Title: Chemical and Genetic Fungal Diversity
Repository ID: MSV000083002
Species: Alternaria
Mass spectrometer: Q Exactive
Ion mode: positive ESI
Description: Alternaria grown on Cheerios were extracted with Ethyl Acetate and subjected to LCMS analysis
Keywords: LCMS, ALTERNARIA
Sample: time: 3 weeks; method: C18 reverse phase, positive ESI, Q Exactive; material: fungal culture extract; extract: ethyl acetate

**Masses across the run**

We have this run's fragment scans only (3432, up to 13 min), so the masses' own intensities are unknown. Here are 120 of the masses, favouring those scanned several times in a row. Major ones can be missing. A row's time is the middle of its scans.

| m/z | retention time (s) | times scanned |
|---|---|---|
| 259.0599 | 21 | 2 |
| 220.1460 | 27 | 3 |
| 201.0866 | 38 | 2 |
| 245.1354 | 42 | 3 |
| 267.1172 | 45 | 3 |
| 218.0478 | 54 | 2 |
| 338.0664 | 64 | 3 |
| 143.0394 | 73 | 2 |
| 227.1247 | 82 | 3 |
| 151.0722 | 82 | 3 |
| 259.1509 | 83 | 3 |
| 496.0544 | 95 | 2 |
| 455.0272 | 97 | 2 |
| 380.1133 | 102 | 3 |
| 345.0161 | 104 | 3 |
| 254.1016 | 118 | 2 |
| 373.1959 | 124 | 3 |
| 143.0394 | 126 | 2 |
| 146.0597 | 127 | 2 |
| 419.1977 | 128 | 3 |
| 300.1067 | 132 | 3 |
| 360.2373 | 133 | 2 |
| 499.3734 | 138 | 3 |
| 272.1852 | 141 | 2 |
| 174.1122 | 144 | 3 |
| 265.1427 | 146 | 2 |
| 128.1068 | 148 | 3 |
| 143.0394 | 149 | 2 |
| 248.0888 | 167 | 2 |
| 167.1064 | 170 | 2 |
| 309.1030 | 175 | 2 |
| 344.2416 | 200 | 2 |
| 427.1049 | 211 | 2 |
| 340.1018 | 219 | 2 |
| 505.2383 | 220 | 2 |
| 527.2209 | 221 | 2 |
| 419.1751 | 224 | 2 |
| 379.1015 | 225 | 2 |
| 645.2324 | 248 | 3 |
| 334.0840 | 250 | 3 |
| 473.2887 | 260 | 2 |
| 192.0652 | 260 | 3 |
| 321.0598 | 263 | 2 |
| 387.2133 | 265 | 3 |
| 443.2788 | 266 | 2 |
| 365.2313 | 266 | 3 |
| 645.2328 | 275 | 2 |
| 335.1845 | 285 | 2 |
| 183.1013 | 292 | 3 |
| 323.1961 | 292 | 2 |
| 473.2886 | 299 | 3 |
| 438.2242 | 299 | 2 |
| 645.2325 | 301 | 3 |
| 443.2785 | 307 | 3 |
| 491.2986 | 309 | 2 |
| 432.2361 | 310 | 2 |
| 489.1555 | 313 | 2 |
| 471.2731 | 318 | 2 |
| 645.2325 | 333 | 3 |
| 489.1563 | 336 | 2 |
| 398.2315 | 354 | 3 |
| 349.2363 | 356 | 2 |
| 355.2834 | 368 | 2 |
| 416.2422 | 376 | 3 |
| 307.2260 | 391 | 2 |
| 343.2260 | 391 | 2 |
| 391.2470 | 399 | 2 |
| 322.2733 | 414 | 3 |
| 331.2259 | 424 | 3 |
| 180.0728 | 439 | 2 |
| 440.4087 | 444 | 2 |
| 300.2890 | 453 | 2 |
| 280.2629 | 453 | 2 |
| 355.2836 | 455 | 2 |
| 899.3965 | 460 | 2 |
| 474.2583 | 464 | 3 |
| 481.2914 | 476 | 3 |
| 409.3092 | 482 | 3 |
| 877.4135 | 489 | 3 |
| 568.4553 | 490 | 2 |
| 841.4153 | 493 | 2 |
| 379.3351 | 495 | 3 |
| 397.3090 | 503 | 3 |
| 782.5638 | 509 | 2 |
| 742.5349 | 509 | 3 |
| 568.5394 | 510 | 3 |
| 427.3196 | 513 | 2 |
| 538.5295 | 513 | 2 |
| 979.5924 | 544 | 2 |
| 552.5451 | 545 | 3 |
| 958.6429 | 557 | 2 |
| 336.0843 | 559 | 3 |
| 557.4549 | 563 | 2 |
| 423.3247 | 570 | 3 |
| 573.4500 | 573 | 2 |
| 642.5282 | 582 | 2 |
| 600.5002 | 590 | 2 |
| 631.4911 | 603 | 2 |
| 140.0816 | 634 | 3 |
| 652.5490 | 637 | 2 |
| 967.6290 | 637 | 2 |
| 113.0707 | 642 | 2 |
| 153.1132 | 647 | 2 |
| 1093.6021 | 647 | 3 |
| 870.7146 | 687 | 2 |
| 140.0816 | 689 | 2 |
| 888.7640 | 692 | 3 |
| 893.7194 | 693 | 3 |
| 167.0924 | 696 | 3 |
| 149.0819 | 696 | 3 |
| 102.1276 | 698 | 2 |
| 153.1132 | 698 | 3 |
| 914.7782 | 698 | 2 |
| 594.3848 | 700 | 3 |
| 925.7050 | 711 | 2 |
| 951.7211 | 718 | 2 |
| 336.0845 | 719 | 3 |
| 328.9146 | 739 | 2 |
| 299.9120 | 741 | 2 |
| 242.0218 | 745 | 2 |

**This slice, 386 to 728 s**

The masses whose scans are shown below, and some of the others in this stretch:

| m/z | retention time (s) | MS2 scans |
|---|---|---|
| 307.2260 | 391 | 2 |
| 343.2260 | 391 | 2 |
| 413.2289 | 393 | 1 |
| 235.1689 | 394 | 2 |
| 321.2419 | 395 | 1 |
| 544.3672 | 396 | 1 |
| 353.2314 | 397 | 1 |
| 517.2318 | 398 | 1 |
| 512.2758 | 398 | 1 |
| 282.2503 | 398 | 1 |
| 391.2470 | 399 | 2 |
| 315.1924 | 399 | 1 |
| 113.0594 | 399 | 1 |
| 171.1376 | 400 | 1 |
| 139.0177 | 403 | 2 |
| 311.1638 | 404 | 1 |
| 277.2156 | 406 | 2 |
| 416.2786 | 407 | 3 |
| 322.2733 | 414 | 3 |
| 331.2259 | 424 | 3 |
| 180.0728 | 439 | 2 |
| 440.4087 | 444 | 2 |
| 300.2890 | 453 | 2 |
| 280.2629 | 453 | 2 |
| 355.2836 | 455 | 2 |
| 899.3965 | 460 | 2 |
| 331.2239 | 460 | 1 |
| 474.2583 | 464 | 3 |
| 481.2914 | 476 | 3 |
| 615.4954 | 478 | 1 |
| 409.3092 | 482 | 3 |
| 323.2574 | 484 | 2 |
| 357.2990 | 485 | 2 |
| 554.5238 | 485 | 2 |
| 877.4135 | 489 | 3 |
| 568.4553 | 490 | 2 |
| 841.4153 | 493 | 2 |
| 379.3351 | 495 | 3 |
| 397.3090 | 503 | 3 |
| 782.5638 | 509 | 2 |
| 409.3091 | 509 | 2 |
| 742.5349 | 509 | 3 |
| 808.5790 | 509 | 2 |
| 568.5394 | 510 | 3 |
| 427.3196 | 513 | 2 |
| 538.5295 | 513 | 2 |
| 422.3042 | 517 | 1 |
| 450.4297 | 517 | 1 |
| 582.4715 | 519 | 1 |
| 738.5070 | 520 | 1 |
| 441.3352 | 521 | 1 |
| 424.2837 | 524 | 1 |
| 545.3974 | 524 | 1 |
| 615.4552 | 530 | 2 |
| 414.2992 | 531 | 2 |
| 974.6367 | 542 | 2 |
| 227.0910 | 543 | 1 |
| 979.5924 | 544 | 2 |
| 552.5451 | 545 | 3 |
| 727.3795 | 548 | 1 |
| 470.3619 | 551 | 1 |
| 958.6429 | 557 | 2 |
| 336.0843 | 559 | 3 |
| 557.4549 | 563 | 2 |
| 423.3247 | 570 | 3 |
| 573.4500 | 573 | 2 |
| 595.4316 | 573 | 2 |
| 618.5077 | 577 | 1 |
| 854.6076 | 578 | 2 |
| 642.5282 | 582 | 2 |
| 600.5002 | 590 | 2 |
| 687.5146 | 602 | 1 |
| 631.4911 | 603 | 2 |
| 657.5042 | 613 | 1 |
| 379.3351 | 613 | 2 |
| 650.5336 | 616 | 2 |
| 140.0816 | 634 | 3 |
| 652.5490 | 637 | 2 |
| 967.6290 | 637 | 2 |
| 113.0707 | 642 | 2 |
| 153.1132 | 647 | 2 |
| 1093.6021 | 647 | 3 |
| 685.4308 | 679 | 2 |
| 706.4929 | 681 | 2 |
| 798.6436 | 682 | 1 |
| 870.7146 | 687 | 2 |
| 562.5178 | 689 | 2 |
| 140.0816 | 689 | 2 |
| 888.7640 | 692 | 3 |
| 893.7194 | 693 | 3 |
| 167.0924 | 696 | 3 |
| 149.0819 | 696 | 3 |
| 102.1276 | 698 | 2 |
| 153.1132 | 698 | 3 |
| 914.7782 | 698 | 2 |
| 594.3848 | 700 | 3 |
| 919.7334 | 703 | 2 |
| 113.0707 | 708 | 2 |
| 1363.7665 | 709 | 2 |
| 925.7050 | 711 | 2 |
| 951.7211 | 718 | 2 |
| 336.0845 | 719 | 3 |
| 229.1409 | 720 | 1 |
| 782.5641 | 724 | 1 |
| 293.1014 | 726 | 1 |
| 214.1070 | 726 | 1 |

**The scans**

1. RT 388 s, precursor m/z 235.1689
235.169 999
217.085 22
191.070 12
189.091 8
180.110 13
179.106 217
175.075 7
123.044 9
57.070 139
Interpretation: Likely 3,5-Ditert-butyl-4-hydroxybenzaldehyde, CC(C)(C)c1cc(C=O)cc(C(C)(C)C)c1O (C15H22O2, [M+H]+).
Ranked candidates for C15H22O2 [M+H]+: 3,5-Ditert-butyl-4-hydroxybenzaldehyde, CC(C)(C)c1cc(C=O)cc(C(C)(C)C)c1O, p=0.88; 3,5-Di-tert-butylsalicylaldehyde, CC(C)(C)c1cc(C=O)c(O)c(C(C)(C)C)c1, p=0.06; other, p=0.06
Annotated peaks: 57.070: C4H9+ (*C(C)(C)C); 123.044: C7H7O2+; 179.106: C11H15O2+ (*c1cc(C=O)cc(C(C)(C)C)c1O); 235.169: C15H23O2+ precursor

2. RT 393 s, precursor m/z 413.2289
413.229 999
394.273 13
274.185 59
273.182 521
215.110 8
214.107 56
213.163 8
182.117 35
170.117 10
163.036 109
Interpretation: [M+Na]+ of C23H34O5; a weak lead is Tricycloalternarene D, CC(=O)COC(C)CCCC(C)C1=CCC2(C)OC3=C(CC12)C(=O)C(O)CC3 or something close to it.
Ranked candidates for C23H34O5 [M+Na]+: Tricycloalternarene D, CC(=O)COC(C)CCCC(C)C1=CCC2(C)OC3=C(CC12)C(=O)C(O)CC3, p=0.42; CC(=O)OCC(C)CCCC(C)C1=CCC2(C)OC3=C(CC12)C(=O)C(O)CC3, p=0.10; other, p=0.48
Annotated peaks: 163.036: C7H8NaO3+; 273.182: C16H26NaO2+; 413.229: C23H34NaO5+ precursor

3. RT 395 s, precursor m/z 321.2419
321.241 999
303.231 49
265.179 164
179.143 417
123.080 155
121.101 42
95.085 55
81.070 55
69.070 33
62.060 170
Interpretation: Tentatively the lipid FA 20:4;O (C20H32O3, [M+H]+).
Annotated peaks: 69.070: C5H9+; 81.070: C6H9+; 95.085: C7H11+; 123.080: C8H11O+; 179.143: C12H19O+; 265.179: C16H25O3+ (C4H8 lost); 303.231: C20H31O2+ (H2O lost); 321.241: C20H33O3+ precursor

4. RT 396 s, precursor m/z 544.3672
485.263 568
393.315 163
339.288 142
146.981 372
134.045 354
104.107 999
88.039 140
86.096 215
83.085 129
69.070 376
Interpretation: Ion formula probably C25H54NO11+. The call may need more than this one scan.
Annotated peaks: 69.070: C5H9+; 83.085: C6H11+

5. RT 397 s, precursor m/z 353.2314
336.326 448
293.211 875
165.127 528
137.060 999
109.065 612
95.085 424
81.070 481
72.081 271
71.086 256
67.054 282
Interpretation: C20H33O5+; most likely C20H32O5 as [M+H]+. No structure assigned.
Annotated peaks: 67.054: C5H7+; 71.086: C5H11+; 81.070: C6H9+; 95.085: C7H11+; 109.065: C7H9O+; 137.060: C8H9O2+; 165.127: C11H17O+; 293.211: C18H29O3+ (C2H4O2 lost)

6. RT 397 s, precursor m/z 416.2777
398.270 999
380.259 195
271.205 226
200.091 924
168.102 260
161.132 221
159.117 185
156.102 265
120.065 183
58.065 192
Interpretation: C25H38NO4+; most likely C25H37NO4 as [M+H]+. No structure assigned.
Ranked candidates for C25H37NO4 [M+H]+: CC1CC(C)C2C(C=CC(C3(C)OC3C)C2C(=O)C2=C(O)N(C)C(C(C)C)C2=O)C1, p=0.22; other, p=0.78
Annotated peaks: 58.065: C3H8N+; 120.065: C4H10NO3+; 156.102: C8H14NO2+; 159.117: C12H15+; 161.132: C12H17+; 168.102: C9H14NO2+; 200.091: C9H14NO4+; 271.205: C19H27O+; 380.259: C25H34NO2+ (2 H2O lost)

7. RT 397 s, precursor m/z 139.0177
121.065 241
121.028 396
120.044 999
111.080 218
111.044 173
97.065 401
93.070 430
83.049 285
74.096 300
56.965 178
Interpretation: Likely calcium adduct ion: CaC4H7N2O+. This scan alone may not settle the call.

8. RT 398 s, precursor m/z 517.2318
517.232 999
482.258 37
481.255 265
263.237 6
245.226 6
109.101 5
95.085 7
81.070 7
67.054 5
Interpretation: C27H39ClNaO6+; most likely C27H39ClO6 as [M+Na]+. No structure assigned.
Annotated peaks: 481.255: C27H38NaO6+ (HCl lost); 517.232: C27H39ClNaO6+ precursor

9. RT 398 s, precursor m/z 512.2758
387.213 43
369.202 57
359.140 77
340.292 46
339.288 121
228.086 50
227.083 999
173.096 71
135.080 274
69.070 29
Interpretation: Appears at about the same time as scan 8, and together they fit one molecule, C27H39ClO6, as [M+Na]+ there and [M+NH4]+ here. That would make the ion C27H43ClNO6+.
Ranked candidates for C27H39ClO6 [M+NH4]+: CCCCOCCOCC(O)COc1ccc(C(C)(C)c2ccc(OCC(O)CCl)cc2)cc1 (in silico), p=0.19; other, p=0.81
Annotated peaks: 135.080: C9H11O+; 173.096: C12H13O+; 227.083: C12H16ClO2+; 339.288: C21H39O3+; 369.202: C17H34ClO6+

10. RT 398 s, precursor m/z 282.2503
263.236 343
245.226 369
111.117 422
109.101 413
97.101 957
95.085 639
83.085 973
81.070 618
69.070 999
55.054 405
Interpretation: Ion formula C18H33O2+; adduct and structure open. The selected precursor is its M+1 isotope peak.

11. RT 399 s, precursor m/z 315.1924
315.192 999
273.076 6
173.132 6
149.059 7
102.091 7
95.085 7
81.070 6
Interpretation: Ion formula probably C18H28NaO3+. This scan alone may not settle the call.
Annotated peaks: 81.070: C6H9+; 95.085: C7H11+; 149.059: C9H9O2+; 173.132: C13H17+; 315.192: C18H28NaO3+ precursor

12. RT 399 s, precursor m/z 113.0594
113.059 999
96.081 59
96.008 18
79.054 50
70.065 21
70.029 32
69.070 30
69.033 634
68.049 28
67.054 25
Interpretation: [M+H-H2O]+ of C6H10O3; best candidate, uncertain: (Hydroxyethyl)methacrylate, C=C(C)C(=O)OCCO.
Ranked candidates for C6H10O3 [M+H-H2O]+: (Hydroxyethyl)methacrylate, C=C(C)C(=O)OCCO, p=0.67; other, p=0.33
Annotated peaks: 69.033: C4H5O+ (C2H4O lost); 69.070: C5H9+ (CO2 lost); 113.059: C6H9O2+ precursor

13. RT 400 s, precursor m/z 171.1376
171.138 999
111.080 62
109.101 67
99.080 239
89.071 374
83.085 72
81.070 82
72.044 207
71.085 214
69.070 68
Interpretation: C10H19O2+; most likely C10H18O2 as [M+H]+. No structure assigned.
Ranked candidates for C10H18O2 [M+H]+: 3-methylnonane-2,4-dione, CCCCCC(=O)C(C)C(C)=O, p=0.12; other, p=0.88
Annotated peaks: 69.070: C5H9+; 71.085: C5H11+; 81.070: C6H9+ (C4H10O2 lost); 83.085: C6H11+ (C4H8O2 lost); 99.080: C6H11O+ (C4H8O lost); 109.101: C8H13+ (C2H6O2 lost); 111.080: C7H11O+ (C3H8O lost); 171.138: C10H19O2+ precursor

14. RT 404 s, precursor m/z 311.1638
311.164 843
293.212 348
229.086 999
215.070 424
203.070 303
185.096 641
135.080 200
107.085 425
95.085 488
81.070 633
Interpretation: Ion formula C20H23O3+; adduct and structure open.
Annotated peaks: 81.070: C6H9+; 95.085: C7H11+; 107.085: C8H11+; 135.080: C9H11O+; 185.096: C13H13O+; 203.070: C12H11O3+; 215.070: C13H11O3+ (C7H12 lost); 229.086: C14H13O3+ (C6H10 lost); 311.164: C20H23O3+ precursor

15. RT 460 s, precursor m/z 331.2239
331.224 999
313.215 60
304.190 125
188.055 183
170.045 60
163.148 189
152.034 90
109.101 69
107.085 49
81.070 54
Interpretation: Ion formula C19H32NaO3+; adduct and structure open. This ion alone may not settle the call.
Annotated peaks: 81.070: C6H9+; 107.085: C8H11+; 109.101: C8H13+; 163.148: C12H19+; 331.224: C19H32NaO3+ precursor

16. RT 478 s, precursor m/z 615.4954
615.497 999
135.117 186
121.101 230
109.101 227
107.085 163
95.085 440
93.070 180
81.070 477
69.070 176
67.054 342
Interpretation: C39H67O5+; most likely C39H66O5 as [M+H]+. No structure assigned.
Annotated peaks: 67.054: C5H7+; 69.070: C5H9+; 81.070: C6H9+; 93.070: C7H9+; 95.085: C7H11+; 107.085: C8H11+; 109.101: C8H13+; 135.117: C10H15+; 615.497: C39H67O5+ precursor

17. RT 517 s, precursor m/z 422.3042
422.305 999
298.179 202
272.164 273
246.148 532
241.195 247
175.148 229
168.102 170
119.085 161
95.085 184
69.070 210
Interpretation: Ion formula probably C28H40NO2+.
Annotated peaks: 69.070: C5H9+; 95.085: C7H11+; 119.085: C9H11+; 168.102: C9H14NO2+; 175.148: C13H19+; 241.195: C18H25+; 246.148: C15H20NO2+; 272.164: C17H22NO2+; 298.179: C19H24NO2+; 422.305: C28H40NO2+ precursor

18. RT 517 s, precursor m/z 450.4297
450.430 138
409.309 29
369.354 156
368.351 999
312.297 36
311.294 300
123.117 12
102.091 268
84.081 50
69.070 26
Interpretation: Ion formula C29H56NO2+; adduct and structure open.
Annotated peaks: 84.081: C5H10N+; 102.091: C5H12NO+; 311.294: C20H39O2+; 368.351: C23H46NO2+ (C6H10 lost); 450.430: C29H56NO2+ precursor

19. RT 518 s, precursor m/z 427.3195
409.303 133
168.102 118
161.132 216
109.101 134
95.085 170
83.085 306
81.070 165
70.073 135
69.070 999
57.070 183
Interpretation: Ion formula C28H43O3+; adduct and structure open.
Annotated peaks: 57.070: C4H9+; 69.070: C5H9+; 81.070: C6H9+; 83.085: C6H11+; 95.085: C7H11+; 109.101: C8H13+; 161.132: C12H17+

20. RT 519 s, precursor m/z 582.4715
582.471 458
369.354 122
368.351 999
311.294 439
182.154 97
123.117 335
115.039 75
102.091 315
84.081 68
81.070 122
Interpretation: Ion formula C34H64NO6+; adduct and structure open.
Annotated peaks: 81.070: C6H9+; 84.081: C5H10N+; 102.091: C5H12NO+; 115.039: C5H7O3+; 123.117: C9H15+; 182.154: C11H20NO+; 311.294: C20H39O2+; 368.351: C23H46NO2+; 582.471: C34H64NO6+ precursor

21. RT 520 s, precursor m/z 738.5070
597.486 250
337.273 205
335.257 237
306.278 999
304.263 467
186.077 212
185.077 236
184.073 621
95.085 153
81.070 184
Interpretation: Ion formula probably C41H73NO8P+. Class: Glycerophospholipids.
Annotated peaks: 81.070: C6H9+; 95.085: C7H11+; 184.073: C5H15NO4P+; 304.263: C20H34NO+; 306.278: C20H36NO+; 335.257: C21H35O3+; 337.273: C21H37O3+; 597.486: C39H65O4+

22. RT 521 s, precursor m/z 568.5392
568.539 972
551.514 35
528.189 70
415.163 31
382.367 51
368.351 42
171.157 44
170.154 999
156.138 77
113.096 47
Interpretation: Ion C34H70N3O3+; neutral C34H69N3O3, RDBE 2; structure open.
Annotated peaks: 113.096: C7H13O+; 156.138: C9H18NO+; 170.154: C10H20NO+; 368.351: C23H46NO2+; 382.367: C24H48NO2+; 568.539: C34H70N3O3+ precursor

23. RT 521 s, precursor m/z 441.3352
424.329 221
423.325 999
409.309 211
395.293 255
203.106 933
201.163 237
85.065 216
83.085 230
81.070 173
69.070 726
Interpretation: Ion formula C29H45O3+; adduct and structure open.
Annotated peaks: 69.070: C5H9+; 81.070: C6H9+; 83.085: C6H11+; 85.065: C5H9O+; 201.163: C15H21+; 203.106: C13H15O2+; 395.293: C27H39O2+ (C2H6O lost); 409.309: C28H41O2+ (CH4O lost); 423.325: C29H43O2+ (H2O lost)

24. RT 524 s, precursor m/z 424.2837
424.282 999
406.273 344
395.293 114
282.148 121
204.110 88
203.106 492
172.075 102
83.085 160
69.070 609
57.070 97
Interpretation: C27H38NO3+; most likely C27H37NO3 as [M+H]+. No structure assigned.
Annotated peaks: 57.070: C4H9+; 69.070: C5H9+; 83.085: C6H11+; 172.075: C11H10NO+; 203.106: C13H15O2+; 282.148: C18H20NO2+; 406.273: C27H36NO2+ (H2O lost); 424.282: C27H38NO3+ precursor

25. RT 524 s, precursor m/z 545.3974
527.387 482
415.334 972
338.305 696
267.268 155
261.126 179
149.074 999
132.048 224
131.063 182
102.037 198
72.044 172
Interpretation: C29H57N2O5S+; most likely C29H56N2O5S as [M+H]+. No structure assigned. Class: Fatty Acyls.
Ranked candidates for C29H56N2O5S [M+H]+: CCCCCCCCCCCCCCCCCC(=O)SCCNC(=O)CCNC(=O)C(O)C(C)(C)CO (in silico), p=0.21; other, p=0.79
Annotated peaks: 72.044: C3H6NO+; 102.037: C4H8NS+; 131.063: C5H11N2S+; 132.048: C5H10NOS+; 149.074: C5H13N2OS+; 267.268: C18H35O+; 338.305: C21H40NO2+; 415.334: C23H47N2O2S+; 527.387: C29H55N2O4S+ (H2O lost)

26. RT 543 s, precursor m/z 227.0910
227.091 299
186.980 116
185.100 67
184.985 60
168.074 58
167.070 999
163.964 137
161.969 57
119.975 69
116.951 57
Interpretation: C11H15O5+; most likely C11H14O5 as [M+H]+. No structure assigned.
Annotated peaks: 167.070: C9H11O3+ (C2H4O2 lost); 227.091: C11H15O5+ precursor

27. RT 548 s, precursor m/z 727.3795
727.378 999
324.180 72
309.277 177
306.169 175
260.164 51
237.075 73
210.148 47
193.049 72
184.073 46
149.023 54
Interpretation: Formula: undetermined. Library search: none.

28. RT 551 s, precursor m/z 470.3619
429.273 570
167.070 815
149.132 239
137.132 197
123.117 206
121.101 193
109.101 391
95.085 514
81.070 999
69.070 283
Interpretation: Ion formula C30H48NO3+; adduct and structure open.
Annotated peaks: 69.070: C5H9+; 81.070: C6H9+; 95.085: C7H11+; 109.101: C8H13+; 123.117: C9H15+; 137.132: C10H17+; 149.132: C11H17+; 167.070: C9H11O3+

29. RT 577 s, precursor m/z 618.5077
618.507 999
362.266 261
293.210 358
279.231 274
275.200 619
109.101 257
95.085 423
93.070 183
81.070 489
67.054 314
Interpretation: Ion formula probably C38H68NO5+. This ion alone may not settle the call.
Annotated peaks: 67.054: C5H7+; 81.070: C6H9+; 93.070: C7H9+; 95.085: C7H11+; 109.101: C8H13+; 275.200: C18H27O2+; 279.231: C18H31O2+; 293.210: C18H29O3+; 618.507: C38H68NO5+ precursor

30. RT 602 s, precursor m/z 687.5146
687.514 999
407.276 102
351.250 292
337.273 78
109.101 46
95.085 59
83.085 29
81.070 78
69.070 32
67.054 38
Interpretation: C40H72NaO7+; most likely C40H72O7 as [M+Na]+. No structure assigned. This ion alone may not settle the call.
Annotated peaks: 67.054: C5H7+; 69.070: C5H9+; 81.070: C6H9+; 83.085: C6H11+; 95.085: C7H11+; 109.101: C8H13+; 337.273: C21H37O3+; 351.250: C19H36NaO4+; 407.276: C22H40NaO5+; 687.514: C40H72NaO7+ precursor

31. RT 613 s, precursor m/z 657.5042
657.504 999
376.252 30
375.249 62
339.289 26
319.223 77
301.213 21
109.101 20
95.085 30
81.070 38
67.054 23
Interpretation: Ion formula probably C39H70NaO6+.
Annotated peaks: 67.054: C5H7+; 81.070: C6H9+; 95.085: C7H11+; 109.101: C8H13+; 301.213: C18H30NaO2+; 319.223: C18H32NaO3+; 339.289: C21H39O3+; 375.249: C21H36NaO4+; 657.504: C39H70NaO6+ precursor

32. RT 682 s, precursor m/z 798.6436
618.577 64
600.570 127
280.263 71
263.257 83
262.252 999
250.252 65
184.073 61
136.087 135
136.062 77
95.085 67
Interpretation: C46H88NO9+; most likely C46H87NO9 as [M+H]+. No structure assigned. Class: Sphingolipids.
Annotated peaks: 95.085: C7H11+; 250.252: C17H32N+; 262.252: C18H32N+; 280.263: C18H34NO+; 600.570: C40H74NO2+

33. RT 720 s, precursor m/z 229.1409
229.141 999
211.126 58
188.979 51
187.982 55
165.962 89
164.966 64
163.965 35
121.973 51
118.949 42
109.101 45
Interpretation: Ion formula probably C10H22NaO4+. Possibly formed in the source.

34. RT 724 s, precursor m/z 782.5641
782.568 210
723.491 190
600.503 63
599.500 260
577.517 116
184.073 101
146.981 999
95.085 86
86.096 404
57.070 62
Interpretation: [M+Na]+ of PC 34:1, C42H82NO8P.
Annotated peaks: 57.070: C4H9+; 86.096: C5H12N+; 95.085: C7H11+; 146.981: C2H5NaO4P+; 599.500: C37H68NaO4+; 723.491: C39H73NaO8P+ (C3H9N lost); 782.568: C42H82NNaO8P+ precursor

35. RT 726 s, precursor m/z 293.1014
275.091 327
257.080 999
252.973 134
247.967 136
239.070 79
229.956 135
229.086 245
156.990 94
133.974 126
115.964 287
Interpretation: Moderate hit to Altenuene, COc1cc(O)c2c(c1)C1=CC(O)C(O)CC1(C)OC2=O; C15H16O6 as [M+H]+. The formula is firmer than the structure.
Annotated peaks: 229.086: C14H13O3+ (CH2O2 + H2O lost); 239.070: C15H11O3+ (3 H2O lost); 257.080: C15H13O4+ (2 H2O lost); 275.091: C15H15O5+ (H2O lost)

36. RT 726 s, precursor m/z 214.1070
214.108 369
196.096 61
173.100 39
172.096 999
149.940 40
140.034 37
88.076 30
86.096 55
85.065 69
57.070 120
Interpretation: Ion formula C10H16NO4+; adduct and structure open.
Annotated peaks: 57.070: C4H9+; 85.065: C5H9O+; 86.096: C5H12N+; 172.096: C8H14NO3+ (C2H2O lost); 196.096: C10H14NO3+ (H2O lost); 214.108: C10H16NO4+ precursor

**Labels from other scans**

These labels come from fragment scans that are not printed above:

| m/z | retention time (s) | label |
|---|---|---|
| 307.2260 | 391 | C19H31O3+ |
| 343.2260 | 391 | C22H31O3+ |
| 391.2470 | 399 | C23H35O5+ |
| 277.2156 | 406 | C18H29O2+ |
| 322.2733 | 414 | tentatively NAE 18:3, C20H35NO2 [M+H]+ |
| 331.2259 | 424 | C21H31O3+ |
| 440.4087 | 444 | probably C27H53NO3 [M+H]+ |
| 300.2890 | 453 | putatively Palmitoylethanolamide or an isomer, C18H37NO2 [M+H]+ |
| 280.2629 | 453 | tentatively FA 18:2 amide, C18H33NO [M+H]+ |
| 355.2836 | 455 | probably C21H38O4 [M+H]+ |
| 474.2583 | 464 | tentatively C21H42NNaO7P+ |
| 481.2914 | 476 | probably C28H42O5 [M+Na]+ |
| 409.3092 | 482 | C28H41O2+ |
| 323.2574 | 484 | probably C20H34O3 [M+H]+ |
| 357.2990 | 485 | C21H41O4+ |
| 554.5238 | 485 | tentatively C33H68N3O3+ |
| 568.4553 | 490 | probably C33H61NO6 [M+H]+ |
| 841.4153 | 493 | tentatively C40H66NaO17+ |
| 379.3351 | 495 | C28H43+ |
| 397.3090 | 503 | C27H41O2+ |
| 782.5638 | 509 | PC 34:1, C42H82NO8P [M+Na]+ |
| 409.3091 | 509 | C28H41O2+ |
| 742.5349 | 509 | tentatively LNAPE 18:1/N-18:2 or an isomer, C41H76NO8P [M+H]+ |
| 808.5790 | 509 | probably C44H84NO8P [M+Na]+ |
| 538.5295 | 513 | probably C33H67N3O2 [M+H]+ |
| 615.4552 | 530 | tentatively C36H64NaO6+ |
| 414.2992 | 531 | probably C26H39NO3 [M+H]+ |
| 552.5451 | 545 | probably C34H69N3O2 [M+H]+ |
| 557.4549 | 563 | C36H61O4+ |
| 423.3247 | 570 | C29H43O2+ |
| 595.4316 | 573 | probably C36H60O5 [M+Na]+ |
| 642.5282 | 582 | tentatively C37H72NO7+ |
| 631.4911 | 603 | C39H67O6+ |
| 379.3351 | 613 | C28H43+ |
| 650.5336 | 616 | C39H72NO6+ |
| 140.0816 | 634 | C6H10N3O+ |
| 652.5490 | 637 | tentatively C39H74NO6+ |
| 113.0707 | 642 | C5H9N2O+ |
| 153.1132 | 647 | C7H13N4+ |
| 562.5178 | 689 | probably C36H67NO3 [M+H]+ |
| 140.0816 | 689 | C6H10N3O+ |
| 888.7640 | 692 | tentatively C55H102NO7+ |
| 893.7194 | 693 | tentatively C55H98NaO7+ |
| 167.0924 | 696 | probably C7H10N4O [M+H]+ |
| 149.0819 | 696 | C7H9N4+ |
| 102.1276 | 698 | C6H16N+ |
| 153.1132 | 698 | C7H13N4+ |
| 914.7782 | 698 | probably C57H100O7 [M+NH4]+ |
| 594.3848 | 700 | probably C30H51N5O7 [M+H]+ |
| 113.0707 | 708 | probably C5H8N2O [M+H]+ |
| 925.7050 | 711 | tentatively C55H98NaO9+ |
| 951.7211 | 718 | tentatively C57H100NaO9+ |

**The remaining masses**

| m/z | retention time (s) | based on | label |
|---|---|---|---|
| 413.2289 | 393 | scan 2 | tentatively Tricycloalternarene D or an isomer, C23H34O5 [M+Na]+ |
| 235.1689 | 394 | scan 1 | likely 3,5-Ditert-butyl-4-hydroxybenzaldehyde, C15H22O2 [M+H]+, usually a lab contaminant |
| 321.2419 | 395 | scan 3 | tentatively FA 20:4;O, C20H32O3 [M+H]+ |
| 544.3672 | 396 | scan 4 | tentatively C25H54NO11+ |
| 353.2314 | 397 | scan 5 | probably C20H32O5 [M+H]+ |
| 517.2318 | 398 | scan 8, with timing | probably [M+Na]+ of the molecule that gives 512.2758 (C27H39ClO6) |
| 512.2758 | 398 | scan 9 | probably C27H39ClO6 [M+NH4]+ |
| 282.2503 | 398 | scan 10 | perhaps an isotope peak of C18H33O2+ |
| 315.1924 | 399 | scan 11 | tentatively C18H28NaO3+ |
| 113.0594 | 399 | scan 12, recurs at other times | tentatively (Hydroxyethyl)methacrylate, C6H10O3 [M+H-H2O]+, usually a lab contaminant (perhaps background, or a peak's tail) |
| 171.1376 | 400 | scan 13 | probably C10H18O2 [M+H]+ |
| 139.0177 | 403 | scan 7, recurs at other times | probably a calcium adduct ion (perhaps background, or a peak's tail) |
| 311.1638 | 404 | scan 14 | C20H23O3+ |
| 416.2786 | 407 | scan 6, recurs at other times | probably C25H37NO4 [M+H]+ (perhaps background, or a peak's tail) |
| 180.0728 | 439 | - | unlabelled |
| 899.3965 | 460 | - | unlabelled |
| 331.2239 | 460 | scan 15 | probably C19H32NaO3+ |
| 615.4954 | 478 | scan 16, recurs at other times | probably C39H66O5 [M+H]+ (perhaps background, or a peak's tail) |
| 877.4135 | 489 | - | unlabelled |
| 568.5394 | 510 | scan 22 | C34H70N3O3+ |
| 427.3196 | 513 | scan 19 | C28H43O3+ |
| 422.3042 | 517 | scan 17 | tentatively C28H40NO2+ |
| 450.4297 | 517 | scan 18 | C29H56NO2+ |
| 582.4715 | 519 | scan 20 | C34H64NO6+ |
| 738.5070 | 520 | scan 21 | tentatively C41H73NO8P+ |
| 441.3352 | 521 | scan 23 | C29H45O3+ |
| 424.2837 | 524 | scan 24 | probably C27H37NO3 [M+H]+ |
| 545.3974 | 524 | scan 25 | probably C29H56N2O5S [M+H]+ |
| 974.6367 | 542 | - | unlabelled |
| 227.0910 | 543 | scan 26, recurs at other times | probably C11H14O5 [M+H]+ (perhaps background, or a peak's tail) |
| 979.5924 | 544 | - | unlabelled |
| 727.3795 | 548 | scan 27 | unlabelled |
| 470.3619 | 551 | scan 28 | C30H48NO3+ |
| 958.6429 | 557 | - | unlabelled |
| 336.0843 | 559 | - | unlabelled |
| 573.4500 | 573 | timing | probably [M+H]+ of the molecule that gives 595.4316 (C36H60O5) |
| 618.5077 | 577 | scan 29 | tentatively C38H68NO5+ |
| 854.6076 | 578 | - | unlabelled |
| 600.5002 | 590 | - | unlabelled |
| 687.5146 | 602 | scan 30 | probably C40H72O7 [M+Na]+ |
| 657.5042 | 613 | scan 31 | tentatively C39H70NaO6+ |
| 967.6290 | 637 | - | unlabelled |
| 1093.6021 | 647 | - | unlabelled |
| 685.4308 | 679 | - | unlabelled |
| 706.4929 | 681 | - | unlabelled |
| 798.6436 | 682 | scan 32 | probably C46H87NO9 [M+H]+ |
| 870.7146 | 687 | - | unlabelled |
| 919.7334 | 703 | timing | probably [M+Na]+ of the molecule that gives 914.7782 (C57H100O7) |
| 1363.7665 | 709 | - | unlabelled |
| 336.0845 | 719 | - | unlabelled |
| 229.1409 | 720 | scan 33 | tentatively C10H22NaO4+ |
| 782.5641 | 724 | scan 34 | PC 34:1, C42H82NO8P [M+Na]+ |
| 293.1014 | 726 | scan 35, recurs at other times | tentatively Altenuene or an isomer, C15H16O6 [M+H]+ (perhaps background, or a peak's tail) |
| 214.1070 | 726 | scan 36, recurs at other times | C10H16NO4+ (perhaps background, or a peak's tail) |

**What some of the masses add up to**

- At 398 s, 2 masses probably come from one molecule, C27H39ClO6: 512.2758 [M+NH4]+ and 517.2318 [M+Na]+.
- At 573 s, 2 masses probably come from one molecule, C36H60O5: 595.4316 [M+Na]+ and 573.4500 [M+H]+.
- At 698 s, 2 masses probably come from one molecule, C57H100O7: 914.7782 [M+NH4]+ and 919.7334 [M+Na]+.